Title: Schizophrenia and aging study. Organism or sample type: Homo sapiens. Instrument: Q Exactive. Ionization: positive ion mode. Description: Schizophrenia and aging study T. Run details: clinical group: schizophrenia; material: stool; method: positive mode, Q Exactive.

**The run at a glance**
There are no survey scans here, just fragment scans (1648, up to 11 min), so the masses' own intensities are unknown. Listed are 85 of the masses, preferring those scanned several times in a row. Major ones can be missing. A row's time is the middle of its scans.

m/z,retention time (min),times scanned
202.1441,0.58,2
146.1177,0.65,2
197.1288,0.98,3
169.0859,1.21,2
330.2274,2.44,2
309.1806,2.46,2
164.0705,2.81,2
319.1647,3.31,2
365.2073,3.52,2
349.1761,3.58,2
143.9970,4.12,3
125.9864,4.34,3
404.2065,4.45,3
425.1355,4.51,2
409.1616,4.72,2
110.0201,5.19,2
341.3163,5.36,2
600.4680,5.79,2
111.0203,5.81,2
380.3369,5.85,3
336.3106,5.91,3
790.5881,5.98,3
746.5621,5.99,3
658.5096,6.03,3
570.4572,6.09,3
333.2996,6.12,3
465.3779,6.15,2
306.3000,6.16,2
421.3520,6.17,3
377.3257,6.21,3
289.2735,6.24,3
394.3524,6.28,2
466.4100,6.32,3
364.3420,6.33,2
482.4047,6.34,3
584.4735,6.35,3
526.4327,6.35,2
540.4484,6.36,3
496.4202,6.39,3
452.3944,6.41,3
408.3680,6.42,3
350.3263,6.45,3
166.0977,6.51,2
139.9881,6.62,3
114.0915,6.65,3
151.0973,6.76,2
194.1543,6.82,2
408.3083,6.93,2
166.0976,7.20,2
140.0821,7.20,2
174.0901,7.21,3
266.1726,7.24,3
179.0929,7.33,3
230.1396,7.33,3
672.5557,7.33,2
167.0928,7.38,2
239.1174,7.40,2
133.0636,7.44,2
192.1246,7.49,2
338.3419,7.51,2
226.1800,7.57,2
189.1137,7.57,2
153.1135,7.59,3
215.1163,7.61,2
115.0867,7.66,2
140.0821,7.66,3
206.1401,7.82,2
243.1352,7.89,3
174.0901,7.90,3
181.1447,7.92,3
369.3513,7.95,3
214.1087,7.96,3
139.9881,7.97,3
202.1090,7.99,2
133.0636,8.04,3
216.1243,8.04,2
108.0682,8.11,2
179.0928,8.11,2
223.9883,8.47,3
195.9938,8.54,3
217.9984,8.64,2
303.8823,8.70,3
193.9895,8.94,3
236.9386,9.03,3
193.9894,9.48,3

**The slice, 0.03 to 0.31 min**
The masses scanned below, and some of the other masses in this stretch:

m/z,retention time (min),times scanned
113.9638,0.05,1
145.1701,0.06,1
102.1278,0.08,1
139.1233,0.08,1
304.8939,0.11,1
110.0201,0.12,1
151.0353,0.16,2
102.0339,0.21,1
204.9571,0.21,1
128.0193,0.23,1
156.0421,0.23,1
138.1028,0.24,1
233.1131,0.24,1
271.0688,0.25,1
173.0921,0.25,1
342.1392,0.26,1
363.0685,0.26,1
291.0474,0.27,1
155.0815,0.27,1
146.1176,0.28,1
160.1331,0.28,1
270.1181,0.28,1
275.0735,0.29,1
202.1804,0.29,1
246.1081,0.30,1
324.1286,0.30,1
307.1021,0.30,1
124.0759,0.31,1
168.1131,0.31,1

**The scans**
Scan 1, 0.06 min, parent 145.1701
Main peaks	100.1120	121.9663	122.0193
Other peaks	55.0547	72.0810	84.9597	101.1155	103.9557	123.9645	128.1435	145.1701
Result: Likely formula C8H20N2 ([M+H]+, ion C8H21N2+). Confidence 0.92. Class: Organonitrogen compounds.
Annotated peaks:
- 72.0810 C4H10N+ loss of C4H11N
- 100.1120 C6H14N+ loss of C2H7N
- 145.1701 precursor
Ranked candidates for C8H20N2 [M+H]+:
- N,N'-diethylbutane-1,4-diamine, CCNCCCCNCC 0.17
- not listed 0.83

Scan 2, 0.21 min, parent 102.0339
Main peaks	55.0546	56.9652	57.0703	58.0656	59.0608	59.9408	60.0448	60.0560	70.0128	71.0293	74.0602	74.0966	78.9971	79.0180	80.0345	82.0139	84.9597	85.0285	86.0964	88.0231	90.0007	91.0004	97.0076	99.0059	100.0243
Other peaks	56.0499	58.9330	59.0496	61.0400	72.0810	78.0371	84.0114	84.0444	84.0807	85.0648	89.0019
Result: Formula: undetermined. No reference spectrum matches.

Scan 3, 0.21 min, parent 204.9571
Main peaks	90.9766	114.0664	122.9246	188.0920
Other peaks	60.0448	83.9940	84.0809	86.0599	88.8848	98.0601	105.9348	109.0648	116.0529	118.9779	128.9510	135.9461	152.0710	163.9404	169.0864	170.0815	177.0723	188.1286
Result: Reads as inorganic or metal-containing ion. This scan alone may not settle the call. Confidence 0.78.

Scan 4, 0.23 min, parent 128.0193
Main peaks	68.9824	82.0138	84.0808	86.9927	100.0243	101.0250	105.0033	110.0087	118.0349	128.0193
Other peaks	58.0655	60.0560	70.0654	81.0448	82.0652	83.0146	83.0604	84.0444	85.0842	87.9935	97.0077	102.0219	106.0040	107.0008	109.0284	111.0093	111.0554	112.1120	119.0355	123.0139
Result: Probably not a sample metabolite as such: magnesium adduct ion, MgC3H6NO3+. Confidence 0.73.

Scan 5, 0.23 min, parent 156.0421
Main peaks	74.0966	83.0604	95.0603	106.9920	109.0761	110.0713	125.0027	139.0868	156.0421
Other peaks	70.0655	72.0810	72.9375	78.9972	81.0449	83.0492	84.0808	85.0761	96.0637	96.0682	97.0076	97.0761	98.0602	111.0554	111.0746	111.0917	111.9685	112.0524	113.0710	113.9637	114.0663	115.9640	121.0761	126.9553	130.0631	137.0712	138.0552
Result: Formula: undetermined. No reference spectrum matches.

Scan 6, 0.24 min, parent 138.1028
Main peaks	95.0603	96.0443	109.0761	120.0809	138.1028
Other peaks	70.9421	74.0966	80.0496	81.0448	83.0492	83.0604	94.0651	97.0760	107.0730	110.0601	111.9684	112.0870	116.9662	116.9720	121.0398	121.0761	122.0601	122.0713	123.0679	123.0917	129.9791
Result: Tentative composition C7H12N3+. This spectrum alone may not be enough to confirm it.

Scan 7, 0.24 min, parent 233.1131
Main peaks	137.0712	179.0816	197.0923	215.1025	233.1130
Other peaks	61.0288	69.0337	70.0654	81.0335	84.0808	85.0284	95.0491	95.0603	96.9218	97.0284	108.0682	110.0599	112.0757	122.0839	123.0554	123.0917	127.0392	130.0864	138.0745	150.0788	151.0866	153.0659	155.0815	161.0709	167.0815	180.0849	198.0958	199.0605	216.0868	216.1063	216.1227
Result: Likely formula C9H16N2O5 ([M+H]+, ion C9H17N2O5+). Confidence 0.97.
Annotated peaks:
- 69.0337 C4H5O+
- 81.0335 C5H5O+
- 84.0808 C5H10N+
- 85.0284 C4H5O2+
- 95.0603 C5H7N2+
- 97.0284 C5H5O2+
- 123.0554 C6H7N2O+
- 127.0392 C6H7O3+
- 130.0864 C6H12NO2+
- 137.0712 C7H9N2O+
- 151.0866 C8H11N2O+
- 153.0659 C7H9N2O2+
- 155.0815 C7H11N2O2+ loss of C2H6O3
- 161.0709 C9H9N2O+
- 167.0815 C8H11N2O2+
- 179.0816 C9H11N2O2+ loss of 3 H2O
- 197.0923 C9H13N2O3+ loss of 2 H2O
- 215.1025 C9H15N2O4+ loss of H2O
- 216.0868 C9H14NO5+ loss of NH3
- 233.1130 precursor
Ranked candidates for C9H16N2O5 [M+H]+:
- CC(O)c1ncc(C(O)C(O)C(O)CO)[nH]1 0.44
- not listed 0.56

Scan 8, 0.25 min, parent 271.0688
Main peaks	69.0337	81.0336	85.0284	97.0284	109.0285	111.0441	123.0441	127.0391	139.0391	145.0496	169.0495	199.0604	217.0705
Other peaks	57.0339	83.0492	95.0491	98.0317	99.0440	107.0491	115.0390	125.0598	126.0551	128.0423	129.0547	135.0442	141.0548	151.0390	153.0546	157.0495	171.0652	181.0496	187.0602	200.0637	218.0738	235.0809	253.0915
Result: Elutes with scan 7, and the two masses fit one molecule, C9H16N2O5, as [M+H]+ there and [M+K]+ here. So this ion is probably C9H16KN2O5+.
Annotated peaks:
- 57.0339 C3H5O+
- 69.0337 C4H5O+
- 81.0336 C5H5O+
- 83.0492 C5H7O+
- 85.0284 C4H5O2+
- 95.0491 C6H7O+
- 97.0284 C5H5O2+
- 99.0440 C5H7O2+
- 109.0285 C6H5O2+
- 111.0441 C6H7O2+
- 115.0390 C5H7O3+
- 123.0441 C7H7O2+
- 126.0551 C6H8NO2+
- 127.0391 C6H7O3+
- 129.0547 C6H9O3+
- 135.0442 C8H7O2+
- 139.0391 C7H7O3+
- 145.0496 C6H9O4+
- 151.0390 C8H7O3+
- 153.0546 C8H9O3+
- 157.0495 C7H9O4+
- 169.0495 C8H9O4+
- 181.0496 C9H9O4+
- 187.0602 C8H11O5+ loss of CH5KN2
- 199.0604 C9H11O5+

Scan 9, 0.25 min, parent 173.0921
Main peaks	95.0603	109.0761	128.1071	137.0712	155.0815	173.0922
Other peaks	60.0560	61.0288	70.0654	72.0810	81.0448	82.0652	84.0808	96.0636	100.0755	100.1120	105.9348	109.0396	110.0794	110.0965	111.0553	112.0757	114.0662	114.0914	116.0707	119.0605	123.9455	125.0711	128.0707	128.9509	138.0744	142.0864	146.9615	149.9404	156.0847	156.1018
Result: Tentatively 4-(1H-imidazol-5-yl)butane-1,2,3-triol, OCC(O)C(O)Cc1cnc[nH]1 (C7H12N2O3, [M+H]+). Confidence 0.60.
Annotated peaks:
- 61.0288 C2H5O2+
- 70.0654 C4H8N+
- 72.0810 C4H10N+
- 81.0448 C4H5N2+ loss of C3H8O3
- 84.0808 C5H10N+ loss of C2H3NO3
- 95.0603 C5H7N2+ loss of C2H6O3
- 109.0761 C6H9N2+ loss of CH2O2 + H2O
- 111.0553 C5H7N2O+ loss of C2H6O2
- 112.0757 C6H10NO+ loss of CH3NO2
- 114.0914 C6H12NO+ loss of CHNO2
- 116.0707 C5H10NO2+ loss of C2H3NO
- 119.0605 C7H7N2+ loss of 3 H2O
- 125.0711 C6H9N2O+ loss of CH4O2
- 128.0707 C6H10NO2+ loss of CH3NO
- 137.0712 C7H9N2O+ loss of 2 H2O
- 155.0815 C7H11N2O2+ loss of H2O
- 173.0922 precursor
Ranked candidates for C7H12N2O3 [M+H]+:
- 4-(1H-imidazol-5-yl)butane-1,2,3-triol, OCC(O)C(O)Cc1cnc[nH]1 0.60
- not listed 0.40

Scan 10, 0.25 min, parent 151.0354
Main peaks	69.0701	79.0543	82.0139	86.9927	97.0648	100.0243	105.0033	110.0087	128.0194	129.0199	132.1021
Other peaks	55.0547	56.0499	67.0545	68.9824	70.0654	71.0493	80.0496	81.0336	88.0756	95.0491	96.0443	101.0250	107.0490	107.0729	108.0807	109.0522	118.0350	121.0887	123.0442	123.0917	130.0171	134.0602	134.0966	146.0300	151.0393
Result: Probably not a sample metabolite as such: magnesium adduct ion, MgC5H7N2O2+. Confidence 0.79.

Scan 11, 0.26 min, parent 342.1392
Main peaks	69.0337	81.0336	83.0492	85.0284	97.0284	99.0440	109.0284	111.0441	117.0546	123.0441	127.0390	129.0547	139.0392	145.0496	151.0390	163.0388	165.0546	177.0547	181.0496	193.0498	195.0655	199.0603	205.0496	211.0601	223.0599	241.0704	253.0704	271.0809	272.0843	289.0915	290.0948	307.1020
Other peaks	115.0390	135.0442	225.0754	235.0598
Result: Likely formula C12H20O10 ([M+NH4]+, ion C12H24NO10+). Confidence 0.97.
Annotated peaks:
- 69.0337 C4H5O+
- 81.0336 C5H5O+
- 83.0492 C5H7O+
- 85.0284 C4H5O2+
- 97.0284 C5H5O2+
- 99.0440 C5H7O2+
- 109.0284 C6H5O2+
- 111.0441 C6H7O2+
- 115.0390 C5H7O3+
- 117.0546 C5H9O3+
- 123.0441 C7H7O2+
- 127.0390 C6H7O3+
- 129.0547 C6H9O3+
- 135.0442 C8H7O2+
- 139.0392 C7H7O3+
- 145.0496 C6H9O4+
- 151.0390 C8H7O3+
- 163.0388 C9H7O3+
- 165.0546 C9H9O3+
- 177.0547 C10H9O3+
- 181.0496 C9H9O4+
- 193.0498 C10H9O4+
- 195.0655 C10H11O4+
- 199.0603 C9H11O5+
- 211.0601 C10H11O5+
- 223.0599 C11H11O5+
- 225.0754 C11H13O5+
- 241.0704 C11H13O6+
- 253.0704 C12H13O6+
- 271.0809 C12H15O7+
- 289.0915 C12H17O8+ loss of 2 H2O + NH3
- 307.1020 C12H19O9+ loss of H2O + NH3

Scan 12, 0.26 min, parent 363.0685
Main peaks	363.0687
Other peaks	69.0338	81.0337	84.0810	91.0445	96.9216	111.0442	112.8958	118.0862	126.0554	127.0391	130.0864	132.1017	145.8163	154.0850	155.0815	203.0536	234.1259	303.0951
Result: Appears at about the same time as scan 11, and together they fit one molecule, C12H20O10, as [M+NH4]+ there and [M+K]+ here. Going by this scan only: Fragments with one fitting formula: 155.0815 C7H11N2O2+, 132.1017 C6H14NO2+, 130.0864 C6H12NO2+, 127.0391 C6H7O3+, 126.0554 C6H8NO2+, 118.0862 C5H12NO2+, 111.0442 C6H7O2+, 84.0810 C5H10N+, 81.0337 C5H5O+, 69.0338 C4H5O+. Formula: undetermined. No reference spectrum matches.

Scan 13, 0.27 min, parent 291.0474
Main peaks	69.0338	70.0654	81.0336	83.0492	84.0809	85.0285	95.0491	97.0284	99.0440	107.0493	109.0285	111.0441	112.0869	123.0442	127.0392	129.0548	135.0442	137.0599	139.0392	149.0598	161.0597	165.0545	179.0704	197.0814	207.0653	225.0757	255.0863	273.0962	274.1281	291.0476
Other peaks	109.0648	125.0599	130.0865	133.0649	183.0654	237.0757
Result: Fragments with one fitting formula: 139.0392 C7H7O3+, 137.0599 C8H9O2+, 130.0865 C6H12NO2+, 129.0548 C6H9O3+, 127.0392 C6H7O3+, 125.0599 C7H9O2+, 123.0442 C7H7O2+, 112.0869 C5H10N3+, 111.0441 C6H7O2+, 109.0648 C7H9O+, 109.0285 C6H5O2+, 107.0493 C7H7O+, 99.0440 C5H7O2+, 97.0284 C5H5O2+, 95.0491 C6H7O+, 85.0285 C4H5O2+, 84.0809 C5H10N+, 83.0492 C5H7O+, 81.0336 C5H5O+, 70.0654 C4H8N+, 69.0338 C4H5O+. Formula: undetermined. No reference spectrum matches.

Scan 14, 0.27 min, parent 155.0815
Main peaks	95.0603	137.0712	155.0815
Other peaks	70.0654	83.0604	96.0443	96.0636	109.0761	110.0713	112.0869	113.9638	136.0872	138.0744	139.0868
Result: Elutes with scan 9, and together they fit one molecule, C7H12N2O3, as [M+H]+ there and [M+H-H2O]+ here. That would make the ion C7H11N2O2+.
Annotated peaks:
- 95.0603 C5H7N2+ loss of C2H4O2
- 96.0443 C5H6NO+ loss of C2H5NO
- 109.0761 C6H9N2+ loss of CH2O2
- 137.0712 C7H9N2O+ loss of H2O
- 155.0815 precursor

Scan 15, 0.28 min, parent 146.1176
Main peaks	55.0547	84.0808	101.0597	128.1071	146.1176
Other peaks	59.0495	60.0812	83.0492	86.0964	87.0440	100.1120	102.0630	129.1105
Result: The ion is C7H16NO2+. Confidence 1.00.
Annotated peaks:
- 55.0547 C4H7+ loss of C3H9NO2
- 60.0812 C3H10N+ loss of C4H6O2
- 83.0492 C5H7O+
- 84.0808 C5H10N+ loss of C2H6O2
- 86.0964 C5H12N+ loss of C2H4O2
- 87.0440 C4H7O2+ loss of C3H9N
- 101.0597 C5H9O2+ loss of C2H7N
- 128.1071 C7H14NO+ loss of H2O
- 146.1176 precursor

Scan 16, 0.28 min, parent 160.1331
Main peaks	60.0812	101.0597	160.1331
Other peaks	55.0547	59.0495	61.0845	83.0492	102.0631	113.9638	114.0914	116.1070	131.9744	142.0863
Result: The ion is C8H18NO2+. Confidence 1.00.
Annotated peaks:
- 55.0547 C4H7+
- 60.0812 C3H10N+
- 83.0492 C5H7O+
- 101.0597 C5H9O2+ loss of C3H9N
- 114.0914 C6H12NO+ loss of C2H6O
- 160.1331 precursor

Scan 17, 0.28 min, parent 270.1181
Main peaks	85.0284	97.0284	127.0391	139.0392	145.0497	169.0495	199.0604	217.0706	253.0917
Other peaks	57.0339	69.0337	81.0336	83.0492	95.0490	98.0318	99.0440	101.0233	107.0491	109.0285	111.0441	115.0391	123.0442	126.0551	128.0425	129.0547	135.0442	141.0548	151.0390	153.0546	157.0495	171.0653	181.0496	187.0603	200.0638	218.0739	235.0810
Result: Likely formula C9H16O8 ([M+NH4]+, ion C9H20NO8+). Confidence 1.00.
Annotated peaks:
- 69.0337 C4H5O+
- 81.0336 C5H5O+
- 83.0492 C5H7O+
- 85.0284 C4H5O2+
- 97.0284 C5H5O2+
- 99.0440 C5H7O2+
- 109.0285 C6H5O2+
- 111.0441 C6H7O2+
- 115.0391 C5H7O3+
- 123.0442 C7H7O2+
- 127.0391 C6H7O3+
- 135.0442 C8H7O2+
- 139.0392 C7H7O3+
- 145.0497 C6H9O4+
- 151.0390 C8H7O3+
- 153.0546 C8H9O3+
- 157.0495 C7H9O4+
- 169.0495 C8H9O4+
- 181.0496 C9H9O4+
- 187.0603 C8H11O5+
- 199.0604 C9H11O5+
- 217.0706 C9H13O6+ loss of 2 H2O + NH3
- 235.0810 C9H15O7+ loss of H2O + NH3
- 253.0917 C9H17O8+ loss of NH3

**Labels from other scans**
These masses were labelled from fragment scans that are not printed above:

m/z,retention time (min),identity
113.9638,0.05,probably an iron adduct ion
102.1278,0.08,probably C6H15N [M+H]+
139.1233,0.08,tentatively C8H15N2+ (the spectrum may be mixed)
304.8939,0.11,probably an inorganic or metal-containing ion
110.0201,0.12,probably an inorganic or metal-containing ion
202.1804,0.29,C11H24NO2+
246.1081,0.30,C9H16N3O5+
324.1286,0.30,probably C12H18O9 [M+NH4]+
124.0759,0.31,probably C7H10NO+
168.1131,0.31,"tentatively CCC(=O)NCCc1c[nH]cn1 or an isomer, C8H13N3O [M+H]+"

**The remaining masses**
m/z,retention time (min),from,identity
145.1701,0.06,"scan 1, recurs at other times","probably C8H20N2 [M+H]+ (perhaps background, or a peak's tail)"
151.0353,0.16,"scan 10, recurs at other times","probably a magnesium adduct ion (perhaps background, or a peak's tail)"
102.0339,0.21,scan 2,unknown
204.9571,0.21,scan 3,probably an inorganic or metal-containing ion
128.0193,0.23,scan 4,probably a magnesium adduct ion
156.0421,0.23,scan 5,unknown
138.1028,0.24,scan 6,tentatively C7H12N3+
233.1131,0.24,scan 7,probably C9H16N2O5 [M+H]+
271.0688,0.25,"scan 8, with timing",probably [M+K]+ of the molecule that gives 233.1131 (C9H16N2O5)
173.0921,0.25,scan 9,"tentatively 4-(1H-imidazol-5-yl)butane-1,2,3-triol, C7H12N2O3 [M+H]+"
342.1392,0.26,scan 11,probably C12H20O10 [M+NH4]+
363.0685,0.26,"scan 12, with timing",probably [M+K]+ of the molecule that gives 342.1392 (C12H20O10)
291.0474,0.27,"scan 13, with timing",probably [M+K]+ of the molecule that gives 270.1181 (C9H16O8)
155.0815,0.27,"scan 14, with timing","probably [M+H-H2O]+ of the molecule that gives 173.0921 (tentatively 4-(1H-imidazol-5-yl)butane-1,2,3-triol)"
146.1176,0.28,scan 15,C7H16NO2+
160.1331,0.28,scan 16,C8H18NO2+
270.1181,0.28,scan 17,probably C9H16O8 [M+NH4]+
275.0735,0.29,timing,probably [M+Na]+ of the molecule that gives 270.1181 (C9H16O8)
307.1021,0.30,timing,probably [M+H-H2O]+ of the molecule that gives 342.1392 (C12H20O10)

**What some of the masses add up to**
- At 0.24 min, 2 masses probably come from one molecule, C9H16N2O5: 233.1131 [M+H]+ and 271.0688 [M+K]+.
- At 0.25 min, 2 masses probably come from one molecule, tentatively 4-(1H-imidazol-5-yl)butane-1,2,3-triol (C7H12N2O3): 173.0921 [M+H]+ and 155.0815 [M+H-H2O]+.
- At 0.26 min, 3 masses probably come from one molecule, C12H20O10: 342.1392 [M+NH4]+, 363.0685 [M+K]+ and 307.1021 [M+H-H2O]+.
- At 0.28 min, 3 masses probably come from one molecule, C9H16O8: 270.1181 [M+NH4]+, 275.0735 [M+Na]+ and 291.0474 [M+K]+.